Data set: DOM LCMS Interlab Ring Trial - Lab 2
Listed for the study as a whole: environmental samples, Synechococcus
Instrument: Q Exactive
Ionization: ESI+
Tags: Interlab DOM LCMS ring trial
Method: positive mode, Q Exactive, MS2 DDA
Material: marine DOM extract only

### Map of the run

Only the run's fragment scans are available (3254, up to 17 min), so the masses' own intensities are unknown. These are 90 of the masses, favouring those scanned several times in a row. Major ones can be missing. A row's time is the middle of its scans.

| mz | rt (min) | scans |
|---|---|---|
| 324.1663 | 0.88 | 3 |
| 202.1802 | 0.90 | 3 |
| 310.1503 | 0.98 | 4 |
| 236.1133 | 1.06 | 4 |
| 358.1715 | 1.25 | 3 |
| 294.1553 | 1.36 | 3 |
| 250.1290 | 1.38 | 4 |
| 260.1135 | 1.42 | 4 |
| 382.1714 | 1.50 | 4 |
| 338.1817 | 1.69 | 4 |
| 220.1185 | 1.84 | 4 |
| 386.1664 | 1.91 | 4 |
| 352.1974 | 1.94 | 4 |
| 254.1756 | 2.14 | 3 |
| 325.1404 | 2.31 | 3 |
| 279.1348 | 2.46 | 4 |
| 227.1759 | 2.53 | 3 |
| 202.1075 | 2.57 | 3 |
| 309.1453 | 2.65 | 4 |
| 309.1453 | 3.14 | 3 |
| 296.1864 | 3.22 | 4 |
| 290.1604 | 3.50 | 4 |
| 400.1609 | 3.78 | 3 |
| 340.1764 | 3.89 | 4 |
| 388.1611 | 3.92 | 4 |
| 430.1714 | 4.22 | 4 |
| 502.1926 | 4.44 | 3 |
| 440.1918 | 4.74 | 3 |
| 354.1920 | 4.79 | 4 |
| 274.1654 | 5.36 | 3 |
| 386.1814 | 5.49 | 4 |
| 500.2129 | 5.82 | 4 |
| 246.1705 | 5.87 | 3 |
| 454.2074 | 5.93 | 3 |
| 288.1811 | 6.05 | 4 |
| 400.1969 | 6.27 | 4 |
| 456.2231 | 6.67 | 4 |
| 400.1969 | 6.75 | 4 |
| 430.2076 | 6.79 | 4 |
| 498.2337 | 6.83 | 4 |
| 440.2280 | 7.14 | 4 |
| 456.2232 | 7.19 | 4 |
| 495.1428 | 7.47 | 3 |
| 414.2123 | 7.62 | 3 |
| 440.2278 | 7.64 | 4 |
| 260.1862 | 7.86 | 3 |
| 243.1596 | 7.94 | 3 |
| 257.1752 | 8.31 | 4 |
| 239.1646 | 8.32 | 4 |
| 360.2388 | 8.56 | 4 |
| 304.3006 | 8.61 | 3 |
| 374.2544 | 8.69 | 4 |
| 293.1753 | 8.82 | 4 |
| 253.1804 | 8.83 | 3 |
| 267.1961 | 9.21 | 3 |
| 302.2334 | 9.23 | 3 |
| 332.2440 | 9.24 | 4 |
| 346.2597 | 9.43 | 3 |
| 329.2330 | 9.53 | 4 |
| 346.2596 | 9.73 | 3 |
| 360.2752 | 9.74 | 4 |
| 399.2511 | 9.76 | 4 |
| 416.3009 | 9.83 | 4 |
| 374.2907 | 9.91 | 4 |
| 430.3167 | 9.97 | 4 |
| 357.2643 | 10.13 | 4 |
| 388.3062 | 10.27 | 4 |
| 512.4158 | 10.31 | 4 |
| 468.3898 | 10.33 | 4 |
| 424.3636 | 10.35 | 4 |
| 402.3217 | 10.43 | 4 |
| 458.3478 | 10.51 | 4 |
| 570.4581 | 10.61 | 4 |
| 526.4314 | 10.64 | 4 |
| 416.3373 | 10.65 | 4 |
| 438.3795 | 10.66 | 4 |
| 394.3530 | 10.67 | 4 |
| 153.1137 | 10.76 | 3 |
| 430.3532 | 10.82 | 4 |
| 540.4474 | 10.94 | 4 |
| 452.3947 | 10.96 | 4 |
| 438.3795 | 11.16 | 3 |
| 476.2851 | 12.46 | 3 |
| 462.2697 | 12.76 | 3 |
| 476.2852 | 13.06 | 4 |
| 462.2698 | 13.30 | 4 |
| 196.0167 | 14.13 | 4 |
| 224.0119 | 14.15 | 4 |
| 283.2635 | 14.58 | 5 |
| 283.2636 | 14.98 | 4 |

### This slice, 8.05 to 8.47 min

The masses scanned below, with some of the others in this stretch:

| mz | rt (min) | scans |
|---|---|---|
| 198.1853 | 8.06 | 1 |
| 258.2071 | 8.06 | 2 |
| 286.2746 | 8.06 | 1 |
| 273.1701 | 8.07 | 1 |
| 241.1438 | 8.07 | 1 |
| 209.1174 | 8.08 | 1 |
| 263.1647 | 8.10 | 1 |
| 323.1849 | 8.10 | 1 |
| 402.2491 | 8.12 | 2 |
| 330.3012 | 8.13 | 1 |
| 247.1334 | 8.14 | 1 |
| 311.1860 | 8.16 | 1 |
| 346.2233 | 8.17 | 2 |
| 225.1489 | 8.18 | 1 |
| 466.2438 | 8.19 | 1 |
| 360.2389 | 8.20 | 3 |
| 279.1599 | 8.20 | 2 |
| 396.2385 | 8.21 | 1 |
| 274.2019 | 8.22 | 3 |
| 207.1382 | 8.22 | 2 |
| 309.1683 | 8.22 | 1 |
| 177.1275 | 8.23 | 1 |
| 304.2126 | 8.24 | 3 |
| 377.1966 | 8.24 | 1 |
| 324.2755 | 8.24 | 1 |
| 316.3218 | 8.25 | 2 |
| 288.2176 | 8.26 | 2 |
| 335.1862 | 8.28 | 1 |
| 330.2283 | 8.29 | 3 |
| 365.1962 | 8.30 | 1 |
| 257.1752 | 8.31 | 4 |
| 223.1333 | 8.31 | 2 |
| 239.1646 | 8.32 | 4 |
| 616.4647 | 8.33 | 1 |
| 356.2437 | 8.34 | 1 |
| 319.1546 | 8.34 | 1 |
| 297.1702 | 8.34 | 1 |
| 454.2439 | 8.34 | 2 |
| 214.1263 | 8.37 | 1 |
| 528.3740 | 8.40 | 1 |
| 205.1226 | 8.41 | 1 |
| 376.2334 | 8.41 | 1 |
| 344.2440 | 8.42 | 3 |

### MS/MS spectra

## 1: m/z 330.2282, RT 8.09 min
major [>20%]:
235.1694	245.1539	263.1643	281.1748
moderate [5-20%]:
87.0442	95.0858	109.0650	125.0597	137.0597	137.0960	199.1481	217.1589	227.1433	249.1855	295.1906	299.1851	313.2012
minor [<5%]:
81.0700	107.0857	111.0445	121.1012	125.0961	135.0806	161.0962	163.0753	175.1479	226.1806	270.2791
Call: The ion is C17H32NO5+. Confidence 1.00.
Peak assignments:
  81.0700 C6H9+
  87.0442 C4H7O2+
  95.0858 C7H11+
  107.0857 C8H11+
  109.0650 C7H9O+
  111.0445 C6H7O2+
  121.1012 C9H13+
  125.0597 C7H9O2+
  137.0597 C8H9O2+
  137.0960 C9H13O+
  161.0962 C11H13O+
  163.0753 C10H11O2+
  175.1479 C13H19+
  199.1481 C15H19+
  217.1589 C15H21O+
  226.1806 C13H24NO2+
  227.1433 C16H19O+
  235.1694 C15H23O2+
  245.1539 C16H21O2+
  249.1855 C16H25O2+
  263.1643 C16H23O3+
  281.1748 C16H25O4+
  295.1906 C17H27O4+ loss of H2O + NH3
  299.1851 C16H27O5+ loss of CH5N
  313.2012 C17H29O5+ loss of NH3

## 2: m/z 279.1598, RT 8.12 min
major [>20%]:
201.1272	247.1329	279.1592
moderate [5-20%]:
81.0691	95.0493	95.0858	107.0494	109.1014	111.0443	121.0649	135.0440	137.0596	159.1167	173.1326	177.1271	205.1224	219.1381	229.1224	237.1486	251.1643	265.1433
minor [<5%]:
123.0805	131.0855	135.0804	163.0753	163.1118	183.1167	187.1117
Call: The ion is C16H23O4+. Confidence 1.00.
Peak assignments:
  81.0691 C6H9+
  95.0493 C6H7O+
  95.0858 C7H11+
  107.0494 C7H7O+
  109.1014 C8H13+
  111.0443 C6H7O2+
  121.0649 C8H9O+
  131.0855 C10H11+
  135.0440 C8H7O2+
  135.0804 C9H11O+
  137.0596 C8H9O2+
  159.1167 C12H15+
  163.0753 C10H11O2+
  163.1118 C11H15O+
  173.1326 C13H17+
  177.1271 C12H17O+
  183.1167 C14H15+
  187.1117 C13H15O+ loss of C3H8O3
  201.1272 C14H17O+ loss of C2H6O3
  205.1224 C13H17O2+ loss of C3H6O2
  219.1381 C14H19O2+ loss of C2H4O2
  229.1224 C15H17O2+
  237.1486 C14H21O3+ loss of C2H2O
  247.1329 C15H19O3+ loss of CH4O
  251.1643 C15H23O3+ loss of CO
  265.1433 C15H21O4+ loss of CH2
  279.1592 C16H23O4+ (precursor)

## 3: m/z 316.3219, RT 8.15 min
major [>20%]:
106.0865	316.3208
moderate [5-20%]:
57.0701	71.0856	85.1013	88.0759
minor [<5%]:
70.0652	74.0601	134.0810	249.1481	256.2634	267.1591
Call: The ion is C19H42NO2+. Confidence 1.00.
Peak assignments:
  57.0701 C4H9+
  71.0856 C5H11+
  85.1013 C6H13+
  256.2634 C16H34NO+ loss of C3H8O
  316.3208 C19H42NO2+ (precursor)

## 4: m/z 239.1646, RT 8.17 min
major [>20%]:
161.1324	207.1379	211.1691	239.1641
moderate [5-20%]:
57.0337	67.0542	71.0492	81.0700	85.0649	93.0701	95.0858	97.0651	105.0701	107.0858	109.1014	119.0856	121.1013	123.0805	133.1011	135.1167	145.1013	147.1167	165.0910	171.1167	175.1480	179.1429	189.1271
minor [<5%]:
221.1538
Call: Level 3: related to the [M+H]+ ion of Methyl jasmonate, CCC=CCC1C(=O)CCC1CC(=O)OC, with +CH2 (+14.0157 Da). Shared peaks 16, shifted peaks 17. That gives C14H22O3 ([M+H]+). Suggests one more CH2 (methylated form or homolog). The formula is firmer than the structure.
Peak assignments:
  57.0337 C3H5O+
  67.0542 C5H7+
  71.0492 C4H7O+
  81.0700 C6H9+
  85.0649 C5H9O+
  93.0701 C7H9+
  95.0858 C7H11+
  97.0651 C6H9O+
  105.0701 C8H9+
  107.0858 C8H11+
  109.1014 C8H13+
  119.0856 C9H11+
  121.1013 C9H13+
  133.1011 C10H13+
  135.1167 C10H15+
  145.1013 C11H13+
  147.1167 C11H15+ loss of C3H8O3
  161.1324 C12H17+ loss of C2H6O3
  165.0910 C10H13O2+ loss of C4H10O
  175.1480 C13H19+ loss of CH2O2 + H2O
  179.1429 C12H19O+ loss of C2H4O2
  189.1271 C13H17O+
  207.1379 C13H19O2+ loss of CH4O
  221.1538 C14H21O2+ loss of H2O
  239.1641 C14H23O3+ (precursor)

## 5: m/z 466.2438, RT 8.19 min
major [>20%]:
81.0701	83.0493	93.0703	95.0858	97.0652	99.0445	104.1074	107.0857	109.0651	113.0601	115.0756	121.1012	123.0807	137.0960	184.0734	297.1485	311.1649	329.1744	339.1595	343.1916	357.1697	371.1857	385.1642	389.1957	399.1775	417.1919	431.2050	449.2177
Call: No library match. Candidate ion formulas, none certain: C24H36NO8+ 0.89. Under C24H36NO8+: fragments: 449.2177 C24H33O8+, 431.2050 C24H31O7+, 417.1919 C23H29O7+, 389.1957 C22H29O6+, 385.1642 C22H25O6+, 371.1857 C22H27O5+, 357.1697 C21H25O5+, 343.1916 C21H27O4+, 339.1595 C21H23O4+, 329.1744 C20H25O4+, 137.0960 C9H13O+, 121.1012 C9H13+, 115.0756 C6H11O2+, 113.0601 C6H9O2+, 109.0651 C7H9O+, 107.0857 C8H11+, 99.0445 C5H7O2+, 97.0652 C6H9O+, 95.0858 C7H11+, 93.0703 C7H9+, 83.0493 C5H7O+, 81.0701 C6H9+. Precursor loses NH3 to 449.2177, H2O + NH3 to 431.2050.

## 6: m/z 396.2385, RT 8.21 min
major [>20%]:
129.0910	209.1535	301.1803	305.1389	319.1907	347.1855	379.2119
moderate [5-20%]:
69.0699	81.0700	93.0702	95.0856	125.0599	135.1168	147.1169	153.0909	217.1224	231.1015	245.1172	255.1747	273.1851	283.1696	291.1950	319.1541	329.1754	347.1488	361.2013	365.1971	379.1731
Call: Ion C21H34NO6+, likely [M+NH4]+ of C21H30O6; structure open. Confidence 0.97.
Peak assignments:
  69.0699 C5H9+
  81.0700 C6H9+
  93.0702 C7H9+
  95.0856 C7H11+
  125.0599 C7H9O2+
  129.0910 C7H13O2+
  135.1168 C10H15+
  147.1169 C11H15+
  153.0909 C9H13O2+
  209.1535 C13H21O2+
  217.1224 C14H17O2+
  255.1747 C18H23O+
  273.1851 C18H25O2+
  283.1696 C19H23O2+
  291.1950 C18H27O3+
  301.1803 C19H25O3+
  319.1541 C18H23O5+
  319.1907 C19H27O4+ loss of C2H7NO2
  329.1754 C20H25O4+
  347.1855 C20H27O5+
  361.2013 C21H29O5+ loss of H2O + NH3
  365.1971 C20H29O6+ loss of CH5N
  379.2119 C21H31O6+ loss of NH3

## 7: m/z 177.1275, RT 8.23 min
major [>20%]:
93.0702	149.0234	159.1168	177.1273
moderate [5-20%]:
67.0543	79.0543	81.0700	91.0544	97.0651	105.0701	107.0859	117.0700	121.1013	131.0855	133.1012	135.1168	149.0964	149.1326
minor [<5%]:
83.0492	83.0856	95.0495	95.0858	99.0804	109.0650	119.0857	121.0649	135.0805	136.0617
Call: The ion is C12H17O+. Confidence 1.00.
Peak assignments:
  67.0543 C5H7+
  79.0543 C6H7+ loss of C6H10O
  81.0700 C6H9+ loss of C6H8O
  83.0492 C5H7O+ loss of C7H10
  83.0856 C6H11+ loss of C6H6O
  91.0544 C7H7+ loss of C5H10O
  93.0702 C7H9+ loss of C5H8O
  95.0495 C6H7O+ loss of C6H10
  95.0858 C7H11+ loss of C5H6O
  97.0651 C6H9O+ loss of C6H8
  99.0804 C6H11O+ loss of C6H6
  105.0701 C8H9+ loss of C4H8O
  107.0859 C8H11+ loss of C4H6O
  109.0650 C7H9O+ loss of C5H8
  117.0700 C9H9+ loss of C3H8O
  119.0857 C9H11+ loss of C3H6O
  121.1013 C9H13+ loss of C3H4O
  131.0855 C10H11+ loss of C2H6O
  133.1012 C10H13+ loss of C2H4O
  135.0805 C9H11O+ loss of C3H6
  135.1168 C10H15+ loss of C2H2O
  149.0964 C10H13O+ loss of C2H4
  149.1326 C11H17+ loss of CO
  159.1168 C12H15+ loss of H2O
  177.1273 C12H17O+ (precursor)

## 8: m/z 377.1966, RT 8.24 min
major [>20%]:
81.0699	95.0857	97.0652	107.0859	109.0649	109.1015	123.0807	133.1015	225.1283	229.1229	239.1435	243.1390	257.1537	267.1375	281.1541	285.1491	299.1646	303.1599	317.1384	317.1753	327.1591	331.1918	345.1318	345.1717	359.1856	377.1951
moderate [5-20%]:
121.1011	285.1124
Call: The ion is C21H29O6+. Confidence 1.00.
Peak assignments:
  81.0699 C6H9+
  95.0857 C7H11+
  97.0652 C6H9O+
  107.0859 C8H11+
  109.0649 C7H9O+
  109.1015 C8H13+
  121.1011 C9H13+
  133.1015 C10H13+
  225.1283 C16H17O+
  229.1229 C15H17O2+
  239.1435 C17H19O+
  243.1390 C16H19O2+
  257.1537 C17H21O2+
  267.1375 C18H19O2+
  281.1541 C19H21O2+
  285.1491 C18H21O3+ loss of C3H8O3
  299.1646 C19H23O3+ loss of C2H6O3
  303.1599 C18H23O4+ loss of C3H6O2
  317.1384 C18H21O5+ loss of C3H8O
  317.1753 C19H25O4+ loss of C2H4O2
  327.1591 C20H23O4+
  331.1918 C20H27O4+ loss of CH2O2
  345.1717 C20H25O5+ loss of CH4O
  359.1856 C21H27O5+ loss of H2O
  377.1951 C21H29O6+ (precursor)

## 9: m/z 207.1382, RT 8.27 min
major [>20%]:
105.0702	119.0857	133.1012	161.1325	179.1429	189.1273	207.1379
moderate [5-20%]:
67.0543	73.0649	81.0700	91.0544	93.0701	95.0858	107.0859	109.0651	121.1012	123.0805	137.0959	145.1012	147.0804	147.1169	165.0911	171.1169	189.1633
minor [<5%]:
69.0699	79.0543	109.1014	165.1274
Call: The ion is C13H19O2+. Confidence 1.00.
Peak assignments:
  67.0543 C5H7+
  69.0699 C5H9+
  73.0649 C4H9O+
  79.0543 C6H7+
  81.0700 C6H9+
  91.0544 C7H7+
  93.0701 C7H9+
  95.0858 C7H11+
  105.0702 C8H9+
  107.0859 C8H11+
  109.0651 C7H9O+ loss of C6H10O
  109.1014 C8H13+ loss of C5H6O2
  119.0857 C9H11+ loss of C4H8O2
  121.1012 C9H13+ loss of C4H6O2
  133.1012 C10H13+ loss of C3H6O2
  137.0959 C9H13O+ loss of C4H6O
  145.1012 C11H13+ loss of C2H6O2
  147.0804 C10H11O+ loss of C3H8O
  147.1169 C11H15+ loss of C2H4O2
  161.1325 C12H17+ loss of CH2O2
  165.0911 C10H13O2+ loss of C3H6
  165.1274 C11H17O+ loss of C2H2O
  171.1169 C13H15+ loss of 2 H2O
  179.1429 C12H19O+ loss of CO
  189.1273 C13H17O+ loss of H2O
  207.1379 C13H19O2+ (precursor)

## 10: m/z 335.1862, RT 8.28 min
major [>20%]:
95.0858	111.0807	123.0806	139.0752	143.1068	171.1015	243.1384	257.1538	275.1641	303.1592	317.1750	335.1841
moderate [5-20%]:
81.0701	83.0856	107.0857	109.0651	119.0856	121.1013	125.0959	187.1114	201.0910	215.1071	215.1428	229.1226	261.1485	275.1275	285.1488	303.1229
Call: The ion is C19H27O5+. Confidence 0.99.
Peak assignments:
  81.0701 C6H9+
  83.0856 C6H11+
  95.0858 C7H11+
  107.0857 C8H11+
  109.0651 C7H9O+
  111.0807 C7H11O+
  119.0856 C9H11+
  121.1013 C9H13+
  125.0959 C8H13O+
  139.0752 C8H11O2+
  143.1068 C8H15O2+
  171.1015 C9H15O3+
  187.1114 C13H15O+
  201.0910 C13H13O2+
  215.1071 C14H15O2+
  215.1428 C15H19O+
  229.1226 C15H17O2+
  243.1384 C16H19O2+ loss of C3H8O3
  257.1538 C17H21O2+ loss of C2H6O3
  261.1485 C16H21O3+ loss of C3H6O2
  275.1275 C16H19O4+ loss of C3H8O
  275.1641 C17H23O3+ loss of C2H4O2
  285.1488 C18H21O3+
  303.1592 C18H23O4+ loss of CH4O
  317.1750 C19H25O4+ loss of H2O
  335.1841 C19H27O5+ (precursor)

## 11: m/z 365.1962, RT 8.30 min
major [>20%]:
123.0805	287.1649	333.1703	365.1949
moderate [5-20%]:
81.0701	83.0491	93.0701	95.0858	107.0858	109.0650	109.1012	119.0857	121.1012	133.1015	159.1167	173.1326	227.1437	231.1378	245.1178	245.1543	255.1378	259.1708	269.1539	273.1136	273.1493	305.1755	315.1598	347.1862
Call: The ion is C20H29O6+. Confidence 0.99.
Peak assignments:
  81.0701 C6H9+
  83.0491 C5H7O+
  93.0701 C7H9+
  95.0858 C7H11+
  107.0858 C8H11+
  109.0650 C7H9O+
  109.1012 C8H13+
  119.0857 C9H11+
  121.1012 C9H13+
  133.1015 C10H13+
  159.1167 C12H15+
  173.1326 C13H17+
  227.1437 C16H19O+
  231.1378 C15H19O2+
  245.1178 C15H17O3+
  245.1543 C16H21O2+
  255.1378 C17H19O2+
  259.1708 C17H23O2+
  269.1539 C18H21O2+
  273.1493 C17H21O3+ loss of C3H8O3
  287.1649 C18H23O3+ loss of C2H6O3
  305.1755 C18H25O4+ loss of C2H4O2
  315.1598 C19H23O4+
  333.1703 C19H25O5+ loss of CH4O
  347.1862 C20H27O5+ loss of H2O
  365.1949 C20H29O6+ (precursor)

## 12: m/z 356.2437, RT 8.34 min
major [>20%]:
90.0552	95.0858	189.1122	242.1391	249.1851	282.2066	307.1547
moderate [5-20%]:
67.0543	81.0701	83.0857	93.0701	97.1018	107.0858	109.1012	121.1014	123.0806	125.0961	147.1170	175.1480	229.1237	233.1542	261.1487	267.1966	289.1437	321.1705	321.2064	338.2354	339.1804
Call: The ion is C19H34NO5+. Confidence 1.00. Likely class: Carboxylic acids and derivatives.
Peak assignments:
  67.0543 C5H7+
  81.0701 C6H9+
  83.0857 C6H11+
  90.0552 C3H8NO2+
  93.0701 C7H9+
  95.0858 C7H11+
  97.1018 C7H13+
  107.0858 C8H11+
  109.1012 C8H13+
  121.1014 C9H13+
  125.0961 C8H13O+
  147.1170 C11H15+
  175.1480 C13H19+
  189.1122 C9H17O4+
  242.1391 C12H20NO4+
  249.1851 C16H25O2+
  261.1487 C16H21O3+
  267.1966 C16H27O3+ loss of C3H7NO2
  282.2066 C16H28NO3+ loss of C3H6O2
  321.2064 C19H29O4+ loss of H2O + NH3

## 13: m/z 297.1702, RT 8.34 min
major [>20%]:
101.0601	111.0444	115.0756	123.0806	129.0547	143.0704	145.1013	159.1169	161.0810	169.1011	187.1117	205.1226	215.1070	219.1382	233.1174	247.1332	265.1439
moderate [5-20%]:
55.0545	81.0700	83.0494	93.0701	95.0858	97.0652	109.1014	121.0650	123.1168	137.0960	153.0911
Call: Ion C16H25O5+, likely [M+H]+ of C16H24O5; structure open. Confidence 0.85.
Peak assignments:
  55.0545 C4H7+
  81.0700 C6H9+
  83.0494 C5H7O+
  93.0701 C7H9+
  95.0858 C7H11+
  97.0652 C6H9O+
  101.0601 C5H9O2+
  109.1014 C8H13+
  111.0444 C6H7O2+
  115.0756 C6H11O2+
  121.0650 C8H9O+
  123.1168 C9H15+
  129.0547 C6H9O3+
  137.0960 C9H13O+
  143.0704 C7H11O3+
  145.1013 C11H13+
  153.0911 C9H13O2+
  159.1169 C12H15+
  161.0810 C7H13O4+
  169.1011 C13H13+
  187.1117 C13H15O+
  205.1226 C13H17O2+ loss of C3H8O3
  215.1070 C14H15O2+
  219.1382 C14H19O2+ loss of C2H6O3
  233.1174 C14H17O3+
  247.1332 C15H19O3+
  265.1439 C15H21O4+ loss of CH4O

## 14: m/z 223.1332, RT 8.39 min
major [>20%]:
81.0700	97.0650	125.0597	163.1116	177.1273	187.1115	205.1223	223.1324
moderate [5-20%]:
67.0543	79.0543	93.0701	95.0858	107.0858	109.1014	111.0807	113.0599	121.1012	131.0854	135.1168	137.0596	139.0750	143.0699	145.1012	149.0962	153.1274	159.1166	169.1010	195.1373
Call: The ion is C13H19O3+. Confidence 1.00.
Peak assignments:
  67.0543 C5H7+
  79.0543 C6H7+
  81.0700 C6H9+
  93.0701 C7H9+
  95.0858 C7H11+
  97.0650 C6H9O+
  107.0858 C8H11+
  109.1014 C8H13+
  111.0807 C7H11O+
  113.0599 C6H9O2+
  121.1012 C9H13+
  125.0597 C7H9O2+ loss of C6H10O
  131.0854 C10H11+ loss of C3H8O3
  135.1168 C10H15+ loss of C3H4O3
  137.0596 C8H9O2+ loss of C5H10O
  139.0750 C8H11O2+ loss of C5H8O
  143.0699 C7H11O3+ loss of C6H8
  145.1012 C11H13+ loss of C2H6O3
  149.0962 C10H13O+ loss of C3H6O2
  153.1274 C10H17O+ loss of C3H2O2
  159.1166 C12H15+ loss of CH2O2 + H2O
  163.1116 C11H15O+ loss of C2H4O2
  169.1010 C13H13+ loss of 3 H2O
  177.1273 C12H17O+ loss of CH2O2
  187.1115 C13H15O+ loss of 2 H2O
  195.1373 C12H19O2+ loss of CO
  205.1223 C13H17O2+ loss of H2O
  223.1324 C13H19O3+ (precursor)

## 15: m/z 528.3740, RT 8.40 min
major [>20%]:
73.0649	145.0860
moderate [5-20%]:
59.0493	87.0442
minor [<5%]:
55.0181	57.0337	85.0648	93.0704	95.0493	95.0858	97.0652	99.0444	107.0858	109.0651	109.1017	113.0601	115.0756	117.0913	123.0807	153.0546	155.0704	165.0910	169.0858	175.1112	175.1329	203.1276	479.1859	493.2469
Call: Ion C25H54NO10+, likely [M+NH4]+ of C25H50O10; structure open. Confidence 0.82.
Peak assignments:
  59.0493 C3H7O+
  73.0649 C4H9O+
  87.0442 C4H7O2+
  117.0913 C6H13O2+
  145.0860 C7H13O3+

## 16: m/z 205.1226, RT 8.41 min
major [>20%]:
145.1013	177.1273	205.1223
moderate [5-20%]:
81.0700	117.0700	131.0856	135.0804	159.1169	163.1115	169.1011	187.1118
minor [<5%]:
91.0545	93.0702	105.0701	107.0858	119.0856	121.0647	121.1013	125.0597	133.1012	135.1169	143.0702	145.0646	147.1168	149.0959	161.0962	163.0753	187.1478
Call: The ion is C13H17O2+. Confidence 1.00.
Peak assignments:
  81.0700 C6H9+
  91.0545 C7H7+
  93.0702 C7H9+
  105.0701 C8H9+
  107.0858 C8H11+ loss of C5H6O2
  117.0700 C9H9+ loss of C4H8O2
  119.0856 C9H11+ loss of C4H6O2
  121.0647 C8H9O+ loss of C5H8O
  121.1013 C9H13+ loss of C4H4O2
  125.0597 C7H9O2+ loss of C6H8
  131.0856 C10H11+ loss of C3H6O2
  133.1012 C10H13+ loss of C3H4O2
  135.0804 C9H11O+ loss of C4H6O
  135.1169 C10H15+ loss of C3H2O2
  145.0646 C10H9O+ loss of C3H8O
  145.1013 C11H13+ loss of C2H4O2
  147.1168 C11H15+ loss of C2H2O2
  149.0959 C10H13O+ loss of C3H4O
  159.1169 C12H15+ loss of CH2O2
  161.0962 C11H13O+ loss of C2H4O
  163.0753 C10H11O2+ loss of C3H6
  163.1115 C11H15O+ loss of C2H2O
  169.1011 C13H13+ loss of 2 H2O
  177.1273 C12H17O+ loss of CO
  187.1118 C13H15O+ loss of H2O
  205.1223 C13H17O2+ (precursor)

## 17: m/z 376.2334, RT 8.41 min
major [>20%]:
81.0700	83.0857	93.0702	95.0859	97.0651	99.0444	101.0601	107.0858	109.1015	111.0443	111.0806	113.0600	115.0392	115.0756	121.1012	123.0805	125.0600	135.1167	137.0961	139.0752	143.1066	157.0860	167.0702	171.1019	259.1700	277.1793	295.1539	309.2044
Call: Ion C18H34NO7+, likely [M+NH4]+ of C18H30O7; structure open. Confidence 0.79.
Peak assignments:
  81.0700 C6H9+
  83.0857 C6H11+
  93.0702 C7H9+
  95.0859 C7H11+
  97.0651 C6H9O+
  99.0444 C5H7O2+
  101.0601 C5H9O2+
  107.0858 C8H11+
  109.1015 C8H13+
  111.0443 C6H7O2+
  111.0806 C7H11O+
  113.0600 C6H9O2+
  115.0392 C5H7O3+
  115.0756 C6H11O2+
  121.1012 C9H13+
  125.0600 C7H9O2+
  135.1167 C10H15+
  137.0961 C9H13O+
  139.0752 C8H11O2+
  143.1066 C8H15O2+
  157.0860 C8H13O3+
  167.0702 C9H11O3+
  171.1019 C9H15O3+
  259.1700 C17H23O2+
  277.1793 C17H25O3+
  295.1539 C16H23O5+

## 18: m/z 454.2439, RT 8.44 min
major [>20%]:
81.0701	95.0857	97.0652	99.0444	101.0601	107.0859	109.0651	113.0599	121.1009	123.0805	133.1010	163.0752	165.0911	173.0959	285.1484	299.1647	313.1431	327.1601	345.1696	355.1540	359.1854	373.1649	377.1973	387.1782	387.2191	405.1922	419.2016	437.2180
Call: Ion C23H36NO8+, likely [M+NH4]+ of C23H32O8; structure open. Confidence 0.96.
Peak assignments:
  81.0701 C6H9+
  95.0857 C7H11+
  97.0652 C6H9O+
  99.0444 C5H7O2+
  101.0601 C5H9O2+
  107.0859 C8H11+
  109.0651 C7H9O+
  113.0599 C6H9O2+
  121.1009 C9H13+
  133.1010 C10H13+
  163.0752 C10H11O2+
  165.0911 C10H13O2+
  173.0959 C12H13O+
  327.1601 C20H23O4+
  345.1696 C20H25O5+
  355.1540 C21H23O5+
  359.1854 C21H27O5+
  373.1649 C21H25O6+
  377.1973 C21H29O6+ loss of C2H7NO2
  405.1922 C22H29O7+
  437.2180 C23H33O8+ loss of NH3

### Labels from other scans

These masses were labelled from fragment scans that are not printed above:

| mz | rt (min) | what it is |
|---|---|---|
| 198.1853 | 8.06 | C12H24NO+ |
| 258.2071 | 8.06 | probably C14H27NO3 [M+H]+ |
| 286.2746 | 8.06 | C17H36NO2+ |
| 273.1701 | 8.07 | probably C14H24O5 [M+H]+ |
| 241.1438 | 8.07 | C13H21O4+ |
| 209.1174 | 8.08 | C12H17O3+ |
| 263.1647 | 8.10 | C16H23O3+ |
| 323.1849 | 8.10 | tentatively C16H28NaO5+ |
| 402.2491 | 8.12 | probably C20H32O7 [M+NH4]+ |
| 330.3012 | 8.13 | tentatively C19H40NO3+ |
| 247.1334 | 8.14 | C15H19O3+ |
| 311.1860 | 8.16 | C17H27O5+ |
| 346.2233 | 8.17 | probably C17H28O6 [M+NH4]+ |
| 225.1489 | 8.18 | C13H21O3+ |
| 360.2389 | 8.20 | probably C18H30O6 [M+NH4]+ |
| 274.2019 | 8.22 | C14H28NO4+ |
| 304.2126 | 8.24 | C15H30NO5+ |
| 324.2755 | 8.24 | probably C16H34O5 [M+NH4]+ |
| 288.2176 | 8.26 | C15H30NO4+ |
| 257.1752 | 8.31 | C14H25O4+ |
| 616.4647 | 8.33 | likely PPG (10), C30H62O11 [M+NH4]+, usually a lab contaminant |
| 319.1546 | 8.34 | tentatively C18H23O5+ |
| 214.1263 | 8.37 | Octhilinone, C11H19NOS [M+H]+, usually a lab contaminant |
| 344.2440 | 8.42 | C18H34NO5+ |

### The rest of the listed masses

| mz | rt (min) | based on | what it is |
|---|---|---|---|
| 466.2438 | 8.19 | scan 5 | not assigned |
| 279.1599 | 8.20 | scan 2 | C16H23O4+ |
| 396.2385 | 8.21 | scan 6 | probably C21H30O6 [M+NH4]+ |
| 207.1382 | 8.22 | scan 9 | C13H19O2+ |
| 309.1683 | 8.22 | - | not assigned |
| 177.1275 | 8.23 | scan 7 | C12H17O+ |
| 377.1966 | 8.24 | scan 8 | C21H29O6+ |
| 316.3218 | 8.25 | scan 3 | C19H42NO2+ |
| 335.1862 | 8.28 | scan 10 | C19H27O5+ |
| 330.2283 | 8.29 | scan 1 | C17H32NO5+ |
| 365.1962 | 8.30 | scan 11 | C20H29O6+ |
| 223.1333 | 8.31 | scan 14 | C13H19O3+ |
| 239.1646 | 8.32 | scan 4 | probably C14H22O3 [M+H]+ |
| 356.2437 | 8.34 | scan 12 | C19H34NO5+ |
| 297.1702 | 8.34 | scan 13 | probably C16H24O5 [M+H]+ |
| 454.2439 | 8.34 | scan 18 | probably C23H32O8 [M+NH4]+ |
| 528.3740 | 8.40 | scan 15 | probably C25H50O10 [M+NH4]+ |
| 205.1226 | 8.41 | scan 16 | C13H17O2+ |
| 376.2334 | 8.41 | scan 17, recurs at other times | probably C18H30O7 [M+NH4]+ (perhaps background, or a peak's tail) |